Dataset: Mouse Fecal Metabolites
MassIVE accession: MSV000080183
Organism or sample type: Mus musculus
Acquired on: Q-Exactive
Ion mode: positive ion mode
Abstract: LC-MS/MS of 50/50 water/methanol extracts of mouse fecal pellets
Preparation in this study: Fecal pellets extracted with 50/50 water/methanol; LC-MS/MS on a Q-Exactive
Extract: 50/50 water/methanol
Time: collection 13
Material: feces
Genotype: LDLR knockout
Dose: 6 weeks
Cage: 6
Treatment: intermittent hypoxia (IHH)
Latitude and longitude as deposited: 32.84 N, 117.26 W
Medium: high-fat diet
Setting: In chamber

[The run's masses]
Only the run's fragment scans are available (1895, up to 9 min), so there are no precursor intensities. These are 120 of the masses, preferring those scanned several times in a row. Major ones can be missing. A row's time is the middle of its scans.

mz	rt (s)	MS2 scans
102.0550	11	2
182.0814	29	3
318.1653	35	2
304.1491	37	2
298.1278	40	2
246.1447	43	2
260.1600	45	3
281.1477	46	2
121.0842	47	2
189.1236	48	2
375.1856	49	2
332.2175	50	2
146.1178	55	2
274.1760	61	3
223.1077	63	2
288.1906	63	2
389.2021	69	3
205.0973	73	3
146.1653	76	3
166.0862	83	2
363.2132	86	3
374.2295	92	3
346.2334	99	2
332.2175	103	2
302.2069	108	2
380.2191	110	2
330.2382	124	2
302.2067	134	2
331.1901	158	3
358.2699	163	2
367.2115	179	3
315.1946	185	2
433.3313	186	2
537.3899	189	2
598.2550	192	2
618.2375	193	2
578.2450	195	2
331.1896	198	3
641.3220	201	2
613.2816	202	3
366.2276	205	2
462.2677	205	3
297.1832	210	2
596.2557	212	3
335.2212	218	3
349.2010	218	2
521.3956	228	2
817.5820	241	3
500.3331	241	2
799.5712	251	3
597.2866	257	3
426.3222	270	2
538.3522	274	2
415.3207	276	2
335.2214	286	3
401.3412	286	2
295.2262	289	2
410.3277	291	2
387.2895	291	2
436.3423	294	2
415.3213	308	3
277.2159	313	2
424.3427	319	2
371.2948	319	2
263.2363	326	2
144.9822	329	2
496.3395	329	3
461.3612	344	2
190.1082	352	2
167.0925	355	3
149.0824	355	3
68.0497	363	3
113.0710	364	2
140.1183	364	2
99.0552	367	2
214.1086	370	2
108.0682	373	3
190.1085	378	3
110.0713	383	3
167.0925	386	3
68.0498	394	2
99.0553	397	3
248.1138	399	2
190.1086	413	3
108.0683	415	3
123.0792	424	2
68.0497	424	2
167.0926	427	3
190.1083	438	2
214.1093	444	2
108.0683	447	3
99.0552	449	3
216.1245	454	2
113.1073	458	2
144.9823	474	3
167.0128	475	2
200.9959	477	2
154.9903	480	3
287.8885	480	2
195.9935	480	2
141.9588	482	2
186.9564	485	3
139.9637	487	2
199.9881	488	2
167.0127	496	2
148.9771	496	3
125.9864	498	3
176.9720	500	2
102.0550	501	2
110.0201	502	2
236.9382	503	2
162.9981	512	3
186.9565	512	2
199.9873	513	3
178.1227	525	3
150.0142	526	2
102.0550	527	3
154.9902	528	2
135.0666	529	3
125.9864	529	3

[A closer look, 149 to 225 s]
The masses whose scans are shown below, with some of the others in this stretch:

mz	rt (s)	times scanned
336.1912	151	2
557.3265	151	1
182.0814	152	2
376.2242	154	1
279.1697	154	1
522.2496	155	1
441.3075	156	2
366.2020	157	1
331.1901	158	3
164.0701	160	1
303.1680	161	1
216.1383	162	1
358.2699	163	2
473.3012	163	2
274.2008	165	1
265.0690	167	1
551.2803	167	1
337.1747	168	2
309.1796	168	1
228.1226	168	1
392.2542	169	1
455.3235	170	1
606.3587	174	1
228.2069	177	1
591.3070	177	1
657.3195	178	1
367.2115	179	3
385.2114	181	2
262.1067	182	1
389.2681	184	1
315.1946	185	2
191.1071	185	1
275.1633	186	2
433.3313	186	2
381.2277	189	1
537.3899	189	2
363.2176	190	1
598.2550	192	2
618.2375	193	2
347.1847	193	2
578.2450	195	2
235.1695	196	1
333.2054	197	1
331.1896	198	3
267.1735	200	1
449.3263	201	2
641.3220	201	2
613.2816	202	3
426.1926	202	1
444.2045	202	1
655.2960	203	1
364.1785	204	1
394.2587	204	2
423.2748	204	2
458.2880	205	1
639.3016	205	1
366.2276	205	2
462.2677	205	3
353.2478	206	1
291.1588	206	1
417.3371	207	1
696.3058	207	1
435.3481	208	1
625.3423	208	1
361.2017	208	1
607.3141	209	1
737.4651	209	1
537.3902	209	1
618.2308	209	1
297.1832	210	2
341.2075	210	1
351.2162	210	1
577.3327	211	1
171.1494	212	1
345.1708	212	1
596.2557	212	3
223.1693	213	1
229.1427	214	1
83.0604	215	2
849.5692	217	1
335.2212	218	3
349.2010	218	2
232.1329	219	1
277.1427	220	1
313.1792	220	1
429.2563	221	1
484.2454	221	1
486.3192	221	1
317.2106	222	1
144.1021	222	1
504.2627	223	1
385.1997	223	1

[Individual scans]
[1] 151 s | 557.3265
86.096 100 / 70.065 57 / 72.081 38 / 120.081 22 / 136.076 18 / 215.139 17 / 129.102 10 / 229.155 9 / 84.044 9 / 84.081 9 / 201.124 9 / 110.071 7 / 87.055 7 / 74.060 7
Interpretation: Low-mass fragments fit 120.081 C8H10N+, 87.055 C3H7N2O+, 86.096 C5H12N+, 84.081 C5H10N+, 84.044 C4H6NO+, 74.060 C3H8NO+, 72.081 C4H10N+, 70.065 C4H8N+. Possible markers: 120.081 (phenylalanine immonium), 86.096 (leucine or isoleucine immonium), 70.065 (proline immonium).

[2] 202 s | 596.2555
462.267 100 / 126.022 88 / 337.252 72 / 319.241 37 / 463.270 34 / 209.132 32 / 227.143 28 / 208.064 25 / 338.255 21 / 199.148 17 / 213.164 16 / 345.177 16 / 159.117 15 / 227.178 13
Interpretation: Tentatively 3-Sulfocholyltaurine, CC(CCC(=O)NCCS(=O)(=O)O)C1CCC2C3C(O)CC4CC(OS(=O)(=O)O)CCC4(C)C3CC(O)C12C or a related isomer (C26H45NO10S2, [M+H]+). Estimated probability 0.52. Likely class: Steroids and steroid derivatives.
Structure candidates for C26H45NO10S2 [M+H]+, most likely first:
3-Sulfocholyltaurine, CC(CCC(=O)NCCS(=O)(=O)O)C1CCC2C3C(O)CC4CC(OS(=O)(=O)O)CCC4(C)C3CC(O)C12C (40%)
CC(CCC(=O)NCCS(=O)(=O)O)C1CCC2C3C(OS(=O)(=O)O)CC4CC(O)CCC4(C)C3CC(O)C12C (13%)
CC(CCC(=O)NCCS(=O)(=O)O)C1CCC2C3C(OS(=O)(=O)O)C(O)C4CC(O)CCC4(C)C3CCC12C (6%)
none of these (41%)
Peak formulas, by exact mass:
m/z 462.267 C22H40NO9+
m/z 345.177 C13H29O10+
m/z 337.252 C24H33O+
m/z 319.241 C24H31+
m/z 227.178 C17H23+
m/z 227.143 C16H19O+
m/z 213.164 C16H21+
m/z 209.132 C16H17+
m/z 208.064 C7H14NO4S+
m/z 199.148 C15H19+
m/z 159.117 C12H15+
m/z 126.022 C2H8NO3S+

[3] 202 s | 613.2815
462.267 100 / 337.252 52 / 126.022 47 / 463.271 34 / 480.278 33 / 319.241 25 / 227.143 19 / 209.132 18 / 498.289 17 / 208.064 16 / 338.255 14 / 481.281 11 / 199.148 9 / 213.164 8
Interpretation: Tentatively 3-Sulfocholyltaurine, CC(CCC(=O)NCCS(=O)(=O)O)C1CCC2C3C(O)CC4CC(OS(=O)(=O)O)CCC4(C)C3CC(O)C12C or a related isomer (C26H45NO10S2, [M+NH4]+). Estimated probability 0.52. Likely class: Steroids and steroid derivatives.
Structure candidates for C26H45NO10S2 [M+NH4]+, most likely first:
3-Sulfocholyltaurine, CC(CCC(=O)NCCS(=O)(=O)O)C1CCC2C3C(O)CC4CC(OS(=O)(=O)O)CCC4(C)C3CC(O)C12C (28%)
CC(CCC(=O)NCCS(=O)(=O)O)C1CCC2C3C(OS(=O)(=O)O)CC4CC(O)CCC4(C)C3CC(O)C12C (14%)
CC(CCC(=O)NCCS(=O)(=O)O)C1CCC2C3C(O)CC4CC(O)CCC4(C)C3CC(OS(=O)(=O)O)C12C (in silico) (3%)
none of these (55%)
Peak formulas, by exact mass:
m/z 498.289 C23H48NO6S2+
m/z 462.267 C22H40NO9+
m/z 227.143 C16H19O+
m/z 213.164 C16H21+
m/z 208.064 C7H14NO4S+
m/z 199.148 C15H19+
m/z 126.022 C2H8NO3S+

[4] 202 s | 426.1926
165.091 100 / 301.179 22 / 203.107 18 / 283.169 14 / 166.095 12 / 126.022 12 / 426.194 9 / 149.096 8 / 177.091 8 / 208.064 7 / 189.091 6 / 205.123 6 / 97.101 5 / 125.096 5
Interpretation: Ion C21H32NO6S+, likely [M+H]+ of C21H31NO6S; structure open. Estimated probability 0.83.
Peak formulas, by exact mass:
m/z 426.194 C21H32NO6S+ precursor
m/z 301.179 C19H25O3+
m/z 283.169 C19H23O2+
m/z 208.064 C7H14NO4S+
m/z 205.123 C13H17O2+
m/z 203.107 C13H15O2+
m/z 189.091 C12H13O2+
m/z 177.091 C11H13O2+
m/z 165.091 C10H13O2+
m/z 149.096 C10H13O+
m/z 126.022 C2H8NO3S+
m/z 125.096 C8H13O+
m/z 97.101 C7H13+

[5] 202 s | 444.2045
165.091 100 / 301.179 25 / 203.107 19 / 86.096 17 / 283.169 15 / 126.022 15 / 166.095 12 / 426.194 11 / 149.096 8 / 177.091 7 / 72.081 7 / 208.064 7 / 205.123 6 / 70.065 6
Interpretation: Precursor loses H2O to 426.194. Tentative formulas, best first: C21H34NO7S+, score 0.52; C23H31N3O4P+, score 0.12. Under C21H34NO7S+: peaks explained: 426.194 C21H32NO6S+, 301.179 C19H25O3+, 283.169 C19H23O2+, 208.064 C7H14NO4S+, 205.123 C13H17O2+, 203.107 C13H15O2+, 177.091 C11H13O2+, 165.091 C10H13O2+, 149.096 C10H13O+, 126.022 C2H8NO3S+, 86.096 C5H12N+, 72.081 C4H10N+, 70.065 C4H8N+.

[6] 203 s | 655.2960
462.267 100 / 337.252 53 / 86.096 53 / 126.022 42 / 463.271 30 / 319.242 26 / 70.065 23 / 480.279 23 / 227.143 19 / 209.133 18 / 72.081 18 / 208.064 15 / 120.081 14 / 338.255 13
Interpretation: Ion formula probably C28H51N2O11S2+. A better scan would help confirm this. Estimated probability 0.71.
Peak formulas, by exact mass:
m/z 227.143 C16H19O+
m/z 208.064 C7H14NO4S+
m/z 126.022 C2H8NO3S+
m/z 120.081 C8H10N+
m/z 86.096 C5H12N+
m/z 72.081 C4H10N+
m/z 70.065 C4H8N+

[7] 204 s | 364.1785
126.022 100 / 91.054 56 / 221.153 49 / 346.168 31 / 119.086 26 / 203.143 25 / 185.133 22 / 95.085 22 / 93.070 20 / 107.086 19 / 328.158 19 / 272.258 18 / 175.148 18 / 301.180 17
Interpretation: Tentatively the lipid FA 14:2;O2 amide of taurine (C16H29NO6S, [M+H]+). Estimated probability 0.67.
Peak formulas, by exact mass:
m/z 346.168 C16H28NO5S+ loss of H2O
m/z 328.158 C16H26NO4S+ loss of 2 H2O
m/z 221.153 C14H21O2+
m/z 203.143 C14H19O+
m/z 185.133 C14H17+
m/z 175.148 C13H19+
m/z 126.022 C2H8NO3S+
m/z 119.086 C9H11+
m/z 107.086 C8H11+
m/z 95.085 C7H11+
m/z 93.070 C7H9+
m/z 91.054 C7H7+

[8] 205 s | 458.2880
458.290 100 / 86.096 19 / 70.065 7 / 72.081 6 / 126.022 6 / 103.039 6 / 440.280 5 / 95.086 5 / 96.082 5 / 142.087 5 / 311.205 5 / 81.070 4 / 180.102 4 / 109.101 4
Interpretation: Ion formula probably C27H40NO5+. Estimated probability 0.89.
Peak formulas, by exact mass:
m/z 458.290 C27H40NO5+ precursor
m/z 440.280 C27H38NO4+ loss of H2O
m/z 180.102 C10H14NO2+
m/z 142.087 C7H12NO2+
m/z 109.101 C8H13+
m/z 103.039 C4H7O3+
m/z 96.082 C6H10N+
m/z 95.086 C7H11+
m/z 86.096 C5H12N+
m/z 81.070 C6H9+
m/z 72.081 C4H10N+
m/z 70.065 C4H8N+

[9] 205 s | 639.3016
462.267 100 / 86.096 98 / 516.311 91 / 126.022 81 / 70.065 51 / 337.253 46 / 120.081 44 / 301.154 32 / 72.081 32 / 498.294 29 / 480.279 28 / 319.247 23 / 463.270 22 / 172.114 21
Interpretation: Ion formula probably C28H51N2O10S2+. Estimated probability 0.59.
Structure candidates for C28H50N2O10S2 [M+H]+, most likely first:
CC(CCC(=O)NCCS(=O)(=O)O)C1CCC2C3C(O)CC4CC(OS(=O)(=O)OCCN)CCC4(C)C3CC(O)C12C (in silico) (10%)
none of these (90%)
Peak formulas, by exact mass:
m/z 498.294 C23H48NO6S2+
m/z 301.154 C17H21N2O3+
m/z 172.114 C9H18NS+
m/z 126.022 C2H8NO3S+
m/z 120.081 C8H10N+
m/z 86.096 C5H12N+
m/z 72.081 C4H10N+
m/z 70.065 C4H8N+

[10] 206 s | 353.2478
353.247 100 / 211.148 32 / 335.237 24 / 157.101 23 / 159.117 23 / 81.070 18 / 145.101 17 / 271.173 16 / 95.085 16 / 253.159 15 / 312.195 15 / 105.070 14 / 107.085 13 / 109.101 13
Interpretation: Precursor loses H2O to 335.237. Low-mass fragments fit 159.117 C12H15+, 157.101 C12H13+, 145.101 C11H13+, 109.101 C8H13+, 107.085 C8H11+, 105.070 C8H9+, 95.085 C7H11+, 81.070 C6H9+.

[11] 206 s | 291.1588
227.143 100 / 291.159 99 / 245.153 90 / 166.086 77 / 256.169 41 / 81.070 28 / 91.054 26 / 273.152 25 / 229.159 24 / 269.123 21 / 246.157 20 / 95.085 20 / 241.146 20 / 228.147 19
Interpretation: Ion C17H23O4+, likely [M+H]+ of C17H22O4; structure open. Estimated probability 0.71.
Peak formulas, by exact mass:
m/z 291.159 C17H23O4+ precursor
m/z 245.153 C16H21O2+ loss of CH2O2
m/z 229.159 C16H21O+ loss of CH2O3
m/z 227.143 C16H19O+ loss of CH2O2 + H2O
m/z 95.085 C7H11+
m/z 91.054 C7H7+
m/z 81.070 C6H9+

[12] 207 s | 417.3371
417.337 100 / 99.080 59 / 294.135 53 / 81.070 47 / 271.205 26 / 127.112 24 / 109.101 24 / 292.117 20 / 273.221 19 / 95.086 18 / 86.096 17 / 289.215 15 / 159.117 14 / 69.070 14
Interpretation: Low-mass fragments fit 159.117 C12H15+, 109.101 C8H13+, 95.086 C7H11+, 86.096 C5H12N+, 81.070 C6H9+, 69.070 C5H9+. Possible markers: 86.096 (leucine or isoleucine immonium).

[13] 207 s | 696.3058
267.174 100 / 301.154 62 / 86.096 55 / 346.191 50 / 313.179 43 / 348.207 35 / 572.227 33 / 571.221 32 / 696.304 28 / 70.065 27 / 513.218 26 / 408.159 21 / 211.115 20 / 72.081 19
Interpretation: Ion C35H46N5O8S+, likely [M+H]+ of C35H45N5O8S; structure open. Estimated probability 0.77. Likely class: Tetrapyrroles and derivatives.
Peak formulas, by exact mass:
m/z 696.304 C35H46N5O8S+ precursor
m/z 571.221 C28H35N4O7S+
m/z 211.115 C12H19OS+
m/z 86.096 C5H12N+
m/z 72.081 C4H10N+
m/z 70.065 C4H8N+

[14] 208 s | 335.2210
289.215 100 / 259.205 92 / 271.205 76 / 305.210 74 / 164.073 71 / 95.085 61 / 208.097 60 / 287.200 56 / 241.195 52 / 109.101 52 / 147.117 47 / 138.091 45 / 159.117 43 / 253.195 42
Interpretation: Ion C20H31O4+, likely [M+H]+ of C20H30O4; structure open. Estimated probability 0.82.
Peak formulas, by exact mass:
m/z 305.210 C19H29O3+ loss of CH2O
m/z 289.215 C19H29O2+ loss of CH2O2
m/z 287.200 C19H27O2+ loss of CH4O2
m/z 271.205 C19H27O+ loss of CH2O2 + H2O
m/z 259.205 C18H27O+ loss of C2H4O3
m/z 253.195 C19H25+
m/z 241.195 C18H25+ loss of C2H6O4
m/z 159.117 C12H15+
m/z 147.117 C11H15+
m/z 109.101 C8H13+
m/z 95.085 C7H11+

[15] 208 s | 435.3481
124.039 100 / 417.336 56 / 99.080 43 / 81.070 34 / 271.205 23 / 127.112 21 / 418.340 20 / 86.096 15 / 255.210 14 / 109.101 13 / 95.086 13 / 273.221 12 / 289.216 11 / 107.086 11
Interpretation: Precursor loses H2O to 417.336. Low-mass fragments fit 109.101 C8H13+, 107.086 C8H11+, 95.086 C7H11+, 86.096 C5H12N+, 81.070 C6H9+. Possible markers: 86.096 (leucine or isoleucine immonium).

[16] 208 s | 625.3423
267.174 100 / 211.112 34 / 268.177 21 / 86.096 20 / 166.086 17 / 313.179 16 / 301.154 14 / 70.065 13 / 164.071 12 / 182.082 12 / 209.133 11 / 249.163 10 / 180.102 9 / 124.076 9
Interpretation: Low-mass fragments fit 86.096 C5H12N+, 70.065 C4H8N+. Possible markers: 86.096 (leucine or isoleucine immonium).

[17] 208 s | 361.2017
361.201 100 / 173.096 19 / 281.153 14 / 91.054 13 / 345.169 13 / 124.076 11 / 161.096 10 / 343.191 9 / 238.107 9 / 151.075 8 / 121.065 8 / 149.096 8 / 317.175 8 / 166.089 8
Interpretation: Precursor loses H2O to 343.191. Low-mass fragments fit 91.054 C7H7+. Possible markers: 91.054 (benzyl or tropylium).

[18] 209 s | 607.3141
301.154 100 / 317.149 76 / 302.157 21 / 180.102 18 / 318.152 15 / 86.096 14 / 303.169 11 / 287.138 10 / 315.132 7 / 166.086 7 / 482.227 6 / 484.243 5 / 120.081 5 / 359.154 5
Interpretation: Ion C33H43N4O7+, likely [M+H]+ of C33H42N4O7; structure open. Estimated probability 0.73. Likely class: Tetrapyrroles and derivatives.
Peak formulas, by exact mass:
m/z 484.243 C26H34N3O6+
m/z 482.227 C26H32N3O6+
m/z 317.149 C17H21N2O4+
m/z 303.169 C17H23N2O3+
m/z 301.154 C17H21N2O3+
m/z 287.138 C16H19N2O3+
m/z 180.102 C10H14NO2+
m/z 166.086 C9H12NO2+
m/z 120.081 C8H10N+
m/z 86.096 C5H12N+

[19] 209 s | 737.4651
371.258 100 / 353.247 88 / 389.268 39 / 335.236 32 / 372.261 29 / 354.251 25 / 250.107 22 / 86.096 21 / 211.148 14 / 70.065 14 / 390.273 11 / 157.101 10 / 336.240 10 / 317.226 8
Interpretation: Low-mass fragments fit 157.101 C12H13+, 86.096 C5H12N+, 70.065 C4H8N+. Possible markers: 86.096 (leucine or isoleucine immonium).

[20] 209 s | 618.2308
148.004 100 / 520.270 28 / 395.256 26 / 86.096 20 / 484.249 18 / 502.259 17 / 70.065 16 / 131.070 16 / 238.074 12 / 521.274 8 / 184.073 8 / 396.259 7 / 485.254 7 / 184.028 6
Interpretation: Low-mass fragments fit 86.096 C5H12N+, 70.065 C4H8N+. Possible markers: 70.065 (proline immonium).

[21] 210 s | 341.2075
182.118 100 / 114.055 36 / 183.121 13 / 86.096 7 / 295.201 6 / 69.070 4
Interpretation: Ion C17H29N2O5+, likely [M+H]+ of C17H28N2O5; structure open. Estimated probability 0.87. Likely class: Carboxylic acids and derivatives.
Peak formulas, by exact mass:
m/z 295.201 C16H27N2O3+ loss of CH2O2
m/z 182.118 C10H16NO2+
m/z 114.055 C5H8NO2+
m/z 86.096 C5H12N+
m/z 69.070 C5H9+

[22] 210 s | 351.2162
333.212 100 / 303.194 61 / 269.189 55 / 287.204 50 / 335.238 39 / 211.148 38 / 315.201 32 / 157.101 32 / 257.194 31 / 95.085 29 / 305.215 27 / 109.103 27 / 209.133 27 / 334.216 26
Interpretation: Low-mass fragments fit 157.101 C12H13+, 95.085 C7H11+.

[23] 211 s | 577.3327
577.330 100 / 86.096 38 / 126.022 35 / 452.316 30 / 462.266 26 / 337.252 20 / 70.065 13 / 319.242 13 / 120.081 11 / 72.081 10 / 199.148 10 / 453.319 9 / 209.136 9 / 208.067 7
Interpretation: Ion formula probably C31H49N2O6S+. Estimated probability 0.76. Likely class: Steroids and steroid derivatives.
Peak formulas, by exact mass:
m/z 577.330 C31H49N2O6S+ precursor
m/z 452.316 C29H42NO3+
m/z 209.136 C13H21S+
m/z 208.067 C10H12N2OS+•
m/z 199.148 C15H19+
m/z 126.022 C2H8NO3S+
m/z 120.081 C8H10N+
m/z 86.096 C5H12N+
m/z 72.081 C4H10N+
m/z 70.065 C4H8N+

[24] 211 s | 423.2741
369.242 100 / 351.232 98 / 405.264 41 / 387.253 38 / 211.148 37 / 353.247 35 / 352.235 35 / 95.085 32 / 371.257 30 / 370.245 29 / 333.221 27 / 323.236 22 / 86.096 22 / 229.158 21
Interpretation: Precursor loses H2O to 405.264, 2 H2O to 387.253, 3 H2O to 369.242. Low-mass fragments fit 95.085 C7H11+, 86.096 C5H12N+. Possible markers: 86.096 (leucine or isoleucine immonium). Tentative formulas, best first: C25H35N4O2+, score 0.16.

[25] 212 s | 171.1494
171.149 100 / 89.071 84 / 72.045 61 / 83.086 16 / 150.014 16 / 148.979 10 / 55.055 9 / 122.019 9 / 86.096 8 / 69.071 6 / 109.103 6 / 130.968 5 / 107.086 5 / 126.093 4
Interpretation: [M+H]+ of C9H18N2O; best candidate, uncertain: 3-Cyclohexyl-1,1-dimethylurea, CN(C)C(=O)NC1CCCCC1. Estimated probability 0.62.
Structure candidates for C9H18N2O [M+H]+, most likely first:
3-Cyclohexyl-1,1-dimethylurea, CN(C)C(=O)NC1CCCCC1 (62%)
none of these (38%)
Peak formulas, by exact mass:
m/z 171.149 C9H19N2O+ precursor
m/z 107.086 C8H11+
m/z 89.071 C3H9N2O+ loss of C6H10
m/z 86.096 C5H12N+ loss of C4H7NO
m/z 83.086 C6H11+ loss of C3H8N2O
m/z 72.045 C3H6NO+ loss of C6H13N
m/z 69.071 C5H9+
m/z 55.055 C4H7+

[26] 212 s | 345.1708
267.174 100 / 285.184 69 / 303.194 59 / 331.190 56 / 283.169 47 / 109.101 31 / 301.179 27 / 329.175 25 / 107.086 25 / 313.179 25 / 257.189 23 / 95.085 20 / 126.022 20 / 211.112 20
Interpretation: Ion formula probably C20H25O5+. Another ion of the same compound would help confirm this. Estimated probability 0.64.
Peak formulas, by exact mass:
m/z 301.179 C19H25O3+ loss of CO2
m/z 283.169 C19H23O2+ loss of CH2O3
m/z 267.174 C19H23O+ loss of CH2O4
m/z 257.189 C18H25O+ loss of C2O4
m/z 211.112 C15H15O+
m/z 109.101 C8H13+
m/z 107.086 C8H11+
m/z 95.085 C7H11+

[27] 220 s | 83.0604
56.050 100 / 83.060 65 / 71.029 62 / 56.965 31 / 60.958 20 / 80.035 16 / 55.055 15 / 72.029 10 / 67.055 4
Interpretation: Composition C4H7N2+; not identified further. A better scan would help confirm this.

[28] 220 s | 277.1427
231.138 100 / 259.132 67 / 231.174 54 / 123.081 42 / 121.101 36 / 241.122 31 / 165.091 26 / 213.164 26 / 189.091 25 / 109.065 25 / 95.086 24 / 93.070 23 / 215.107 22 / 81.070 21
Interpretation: Precursor loses H2O to 259.132, 2 H2O to 241.122, CH2O2 to 231.138. Low-mass fragments fit 121.101 C9H13+, 95.086 C7H11+, 93.070 C7H9+, 81.070 C6H9+.

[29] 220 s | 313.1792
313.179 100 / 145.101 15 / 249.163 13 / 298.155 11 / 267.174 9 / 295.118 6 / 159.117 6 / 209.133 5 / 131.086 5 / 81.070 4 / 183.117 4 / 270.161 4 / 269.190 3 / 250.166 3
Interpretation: Precursor ion composition C20H25O3+; no structure assigned.
Peak formulas, by exact mass:
m/z 313.179 C20H25O3+ precursor
m/z 298.155 C19H22O3+•
m/z 270.161 C18H22O2+•
m/z 269.190 C19H25O+ loss of CO2
m/z 267.174 C19H23O+ loss of CH2O2
m/z 249.163 C19H21+ loss of CH2O2 + H2O
m/z 209.133 C16H17+
m/z 183.117 C14H15+
m/z 159.117 C12H15+
m/z 145.101 C11H13+
m/z 131.086 C10H11+
m/z 81.070 C6H9+

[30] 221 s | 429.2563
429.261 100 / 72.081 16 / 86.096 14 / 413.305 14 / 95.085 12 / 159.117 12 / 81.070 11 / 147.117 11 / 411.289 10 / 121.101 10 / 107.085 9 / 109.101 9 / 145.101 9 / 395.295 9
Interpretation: Low-mass fragments fit 159.117 C12H15+, 147.117 C11H15+, 145.101 C11H13+, 121.101 C9H13+, 109.101 C8H13+, 107.085 C8H11+, 95.085 C7H11+, 86.096 C5H12N+, 81.070 C6H9+, 72.081 C4H10N+. Possible markers: 86.096 (leucine or isoleucine immonium).

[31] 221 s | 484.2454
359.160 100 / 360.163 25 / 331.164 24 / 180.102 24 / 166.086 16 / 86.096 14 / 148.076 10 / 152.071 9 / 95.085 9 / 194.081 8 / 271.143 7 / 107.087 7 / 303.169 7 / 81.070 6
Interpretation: Ion C26H34N3O6+, likely [M+H]+ of C26H33N3O6; structure open. Estimated probability 0.89. Likely class: Tetrapyrroles and derivatives.
Peak formulas, by exact mass:
m/z 359.160 C19H23N2O5+
m/z 331.164 C18H23N2O4+
m/z 303.169 C17H23N2O3+
m/z 271.143 C16H19N2O2+
m/z 194.081 C10H12NO3+
m/z 180.102 C10H14NO2+
m/z 166.086 C9H12NO2+
m/z 152.071 C8H10NO2+
m/z 148.076 C9H10NO+
m/z 107.087 C8H11+
m/z 95.085 C7H11+
m/z 86.096 C5H12N+
m/z 81.070 C6H9+

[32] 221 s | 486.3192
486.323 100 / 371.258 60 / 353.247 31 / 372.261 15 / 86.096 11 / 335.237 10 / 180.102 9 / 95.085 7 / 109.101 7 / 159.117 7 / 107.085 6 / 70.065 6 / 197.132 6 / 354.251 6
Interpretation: Ion formula probably C29H44NO5+. Estimated probability 0.56.
Peak formulas, by exact mass:
m/z 486.323 C29H44NO5+ precursor
m/z 371.258 C24H35O3+
m/z 353.247 C24H33O2+
m/z 335.237 C24H31O+
m/z 197.132 C15H17+
m/z 180.102 C10H14NO2+
m/z 159.117 C12H15+
m/z 109.101 C8H13+
m/z 107.085 C8H11+
m/z 95.085 C7H11+
m/z 86.096 C5H12N+
m/z 70.065 C4H8N+

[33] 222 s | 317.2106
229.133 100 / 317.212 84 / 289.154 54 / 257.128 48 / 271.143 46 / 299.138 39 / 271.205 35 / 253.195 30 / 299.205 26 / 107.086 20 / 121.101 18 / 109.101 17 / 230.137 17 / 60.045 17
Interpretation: Ion C20H29O3+, likely [M+H]+ of C20H28O3; structure open.

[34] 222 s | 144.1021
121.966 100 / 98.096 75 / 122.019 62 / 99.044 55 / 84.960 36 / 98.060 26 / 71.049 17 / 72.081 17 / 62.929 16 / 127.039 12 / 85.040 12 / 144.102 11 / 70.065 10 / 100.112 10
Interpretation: Composition C7H14NO2+; not identified further. Much of the strong signal is not assigned to this ion.

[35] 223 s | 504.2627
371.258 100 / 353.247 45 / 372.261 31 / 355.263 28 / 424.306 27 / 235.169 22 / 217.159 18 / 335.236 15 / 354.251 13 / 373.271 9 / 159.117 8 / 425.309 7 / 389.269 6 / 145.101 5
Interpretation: Composition C24H42NO8S+; not identified further. A better scan would help confirm this.

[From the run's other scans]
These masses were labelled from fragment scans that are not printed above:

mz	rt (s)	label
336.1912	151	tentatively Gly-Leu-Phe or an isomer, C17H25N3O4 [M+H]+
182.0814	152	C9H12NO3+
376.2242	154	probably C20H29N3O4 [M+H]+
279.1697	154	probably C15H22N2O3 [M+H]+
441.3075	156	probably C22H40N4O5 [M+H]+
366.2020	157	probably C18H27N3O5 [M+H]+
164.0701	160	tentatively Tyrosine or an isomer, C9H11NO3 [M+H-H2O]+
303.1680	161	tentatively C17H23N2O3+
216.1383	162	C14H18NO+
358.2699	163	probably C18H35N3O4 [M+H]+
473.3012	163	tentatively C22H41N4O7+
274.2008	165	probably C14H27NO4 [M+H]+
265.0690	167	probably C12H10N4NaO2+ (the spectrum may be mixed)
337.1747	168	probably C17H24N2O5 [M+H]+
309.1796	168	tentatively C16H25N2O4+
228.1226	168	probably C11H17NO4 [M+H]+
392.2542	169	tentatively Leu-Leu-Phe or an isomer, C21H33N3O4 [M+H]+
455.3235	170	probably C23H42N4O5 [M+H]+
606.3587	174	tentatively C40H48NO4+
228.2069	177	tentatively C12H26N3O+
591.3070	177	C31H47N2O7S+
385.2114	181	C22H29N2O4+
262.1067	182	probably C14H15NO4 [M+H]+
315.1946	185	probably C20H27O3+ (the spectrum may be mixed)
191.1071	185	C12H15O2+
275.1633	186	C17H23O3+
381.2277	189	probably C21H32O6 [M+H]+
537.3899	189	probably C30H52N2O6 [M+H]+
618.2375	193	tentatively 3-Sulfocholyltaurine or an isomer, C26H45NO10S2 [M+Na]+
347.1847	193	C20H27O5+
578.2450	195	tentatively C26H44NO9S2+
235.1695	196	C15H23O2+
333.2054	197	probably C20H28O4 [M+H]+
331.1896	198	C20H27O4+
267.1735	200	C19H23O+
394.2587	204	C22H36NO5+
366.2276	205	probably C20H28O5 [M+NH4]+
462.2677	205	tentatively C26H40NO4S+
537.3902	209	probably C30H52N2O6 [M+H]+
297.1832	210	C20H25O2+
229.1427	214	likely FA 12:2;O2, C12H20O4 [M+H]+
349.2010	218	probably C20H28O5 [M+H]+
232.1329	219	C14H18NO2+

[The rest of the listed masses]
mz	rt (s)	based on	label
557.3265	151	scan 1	unknown
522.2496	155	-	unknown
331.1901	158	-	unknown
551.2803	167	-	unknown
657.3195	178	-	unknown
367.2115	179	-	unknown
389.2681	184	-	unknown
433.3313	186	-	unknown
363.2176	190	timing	probably [M+H-H2O]+ of the molecule that gives 381.2277 (C21H32O6)
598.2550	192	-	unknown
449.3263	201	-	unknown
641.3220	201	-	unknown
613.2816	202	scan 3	tentatively 3-Sulfocholyltaurine or an isomer, C26H45NO10S2 [M+NH4]+
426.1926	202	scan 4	probably C21H31NO6S [M+H]+
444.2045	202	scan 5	unknown
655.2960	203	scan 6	tentatively C28H51N2O11S2+
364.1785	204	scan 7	tentatively FA 14:2;O2 amide of taurine, C16H29NO6S [M+H]+
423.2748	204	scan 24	unknown
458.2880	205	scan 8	tentatively C27H40NO5+
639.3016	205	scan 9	tentatively C28H51N2O10S2+
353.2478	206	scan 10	unknown
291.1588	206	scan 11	probably C17H22O4 [M+H]+
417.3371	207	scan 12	unknown
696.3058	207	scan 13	probably C35H45N5O8S [M+H]+
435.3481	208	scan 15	unknown
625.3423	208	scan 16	unknown
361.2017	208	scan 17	unknown
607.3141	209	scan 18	probably C33H42N4O7 [M+H]+
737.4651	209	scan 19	unknown
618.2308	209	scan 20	unknown
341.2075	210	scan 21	probably C17H28N2O5 [M+H]+
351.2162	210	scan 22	unknown
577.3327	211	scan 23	tentatively C31H49N2O6S+
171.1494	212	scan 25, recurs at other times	tentatively 3-Cyclohexyl-1,1-dimethylurea, C9H18N2O [M+H]+ (perhaps background, or a peak's tail)
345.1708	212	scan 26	tentatively C20H25O5+
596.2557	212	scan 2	tentatively 3-Sulfocholyltaurine or an isomer, C26H45NO10S2 [M+H]+
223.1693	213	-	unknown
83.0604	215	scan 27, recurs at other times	probably C4H7N2+ (perhaps background, or a peak's tail)
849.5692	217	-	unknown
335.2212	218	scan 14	probably C20H30O4 [M+H]+
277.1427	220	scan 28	unknown
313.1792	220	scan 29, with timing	probably [M+H-2H2O]+ of the molecule that gives 349.2010 (C20H28O5)
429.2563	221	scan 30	unknown
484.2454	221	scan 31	probably C26H33N3O6 [M+H]+
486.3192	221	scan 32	tentatively C29H44NO5+
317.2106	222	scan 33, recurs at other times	probably C20H28O3 [M+H]+ (perhaps background, or a peak's tail)
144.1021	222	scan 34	probably C7H14NO2+ (the spectrum may be mixed)
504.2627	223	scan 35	probably C24H42NO8S+
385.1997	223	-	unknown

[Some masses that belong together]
- At 189 s, 2 masses probably come from one molecule, C21H32O6: 381.2277 [M+H]+ and 363.2176 [M+H-H2O]+.
- At 218 s, 2 masses probably come from one molecule, C20H28O5: 349.2010 [M+H]+ and 313.1792 [M+H-2H2O]+.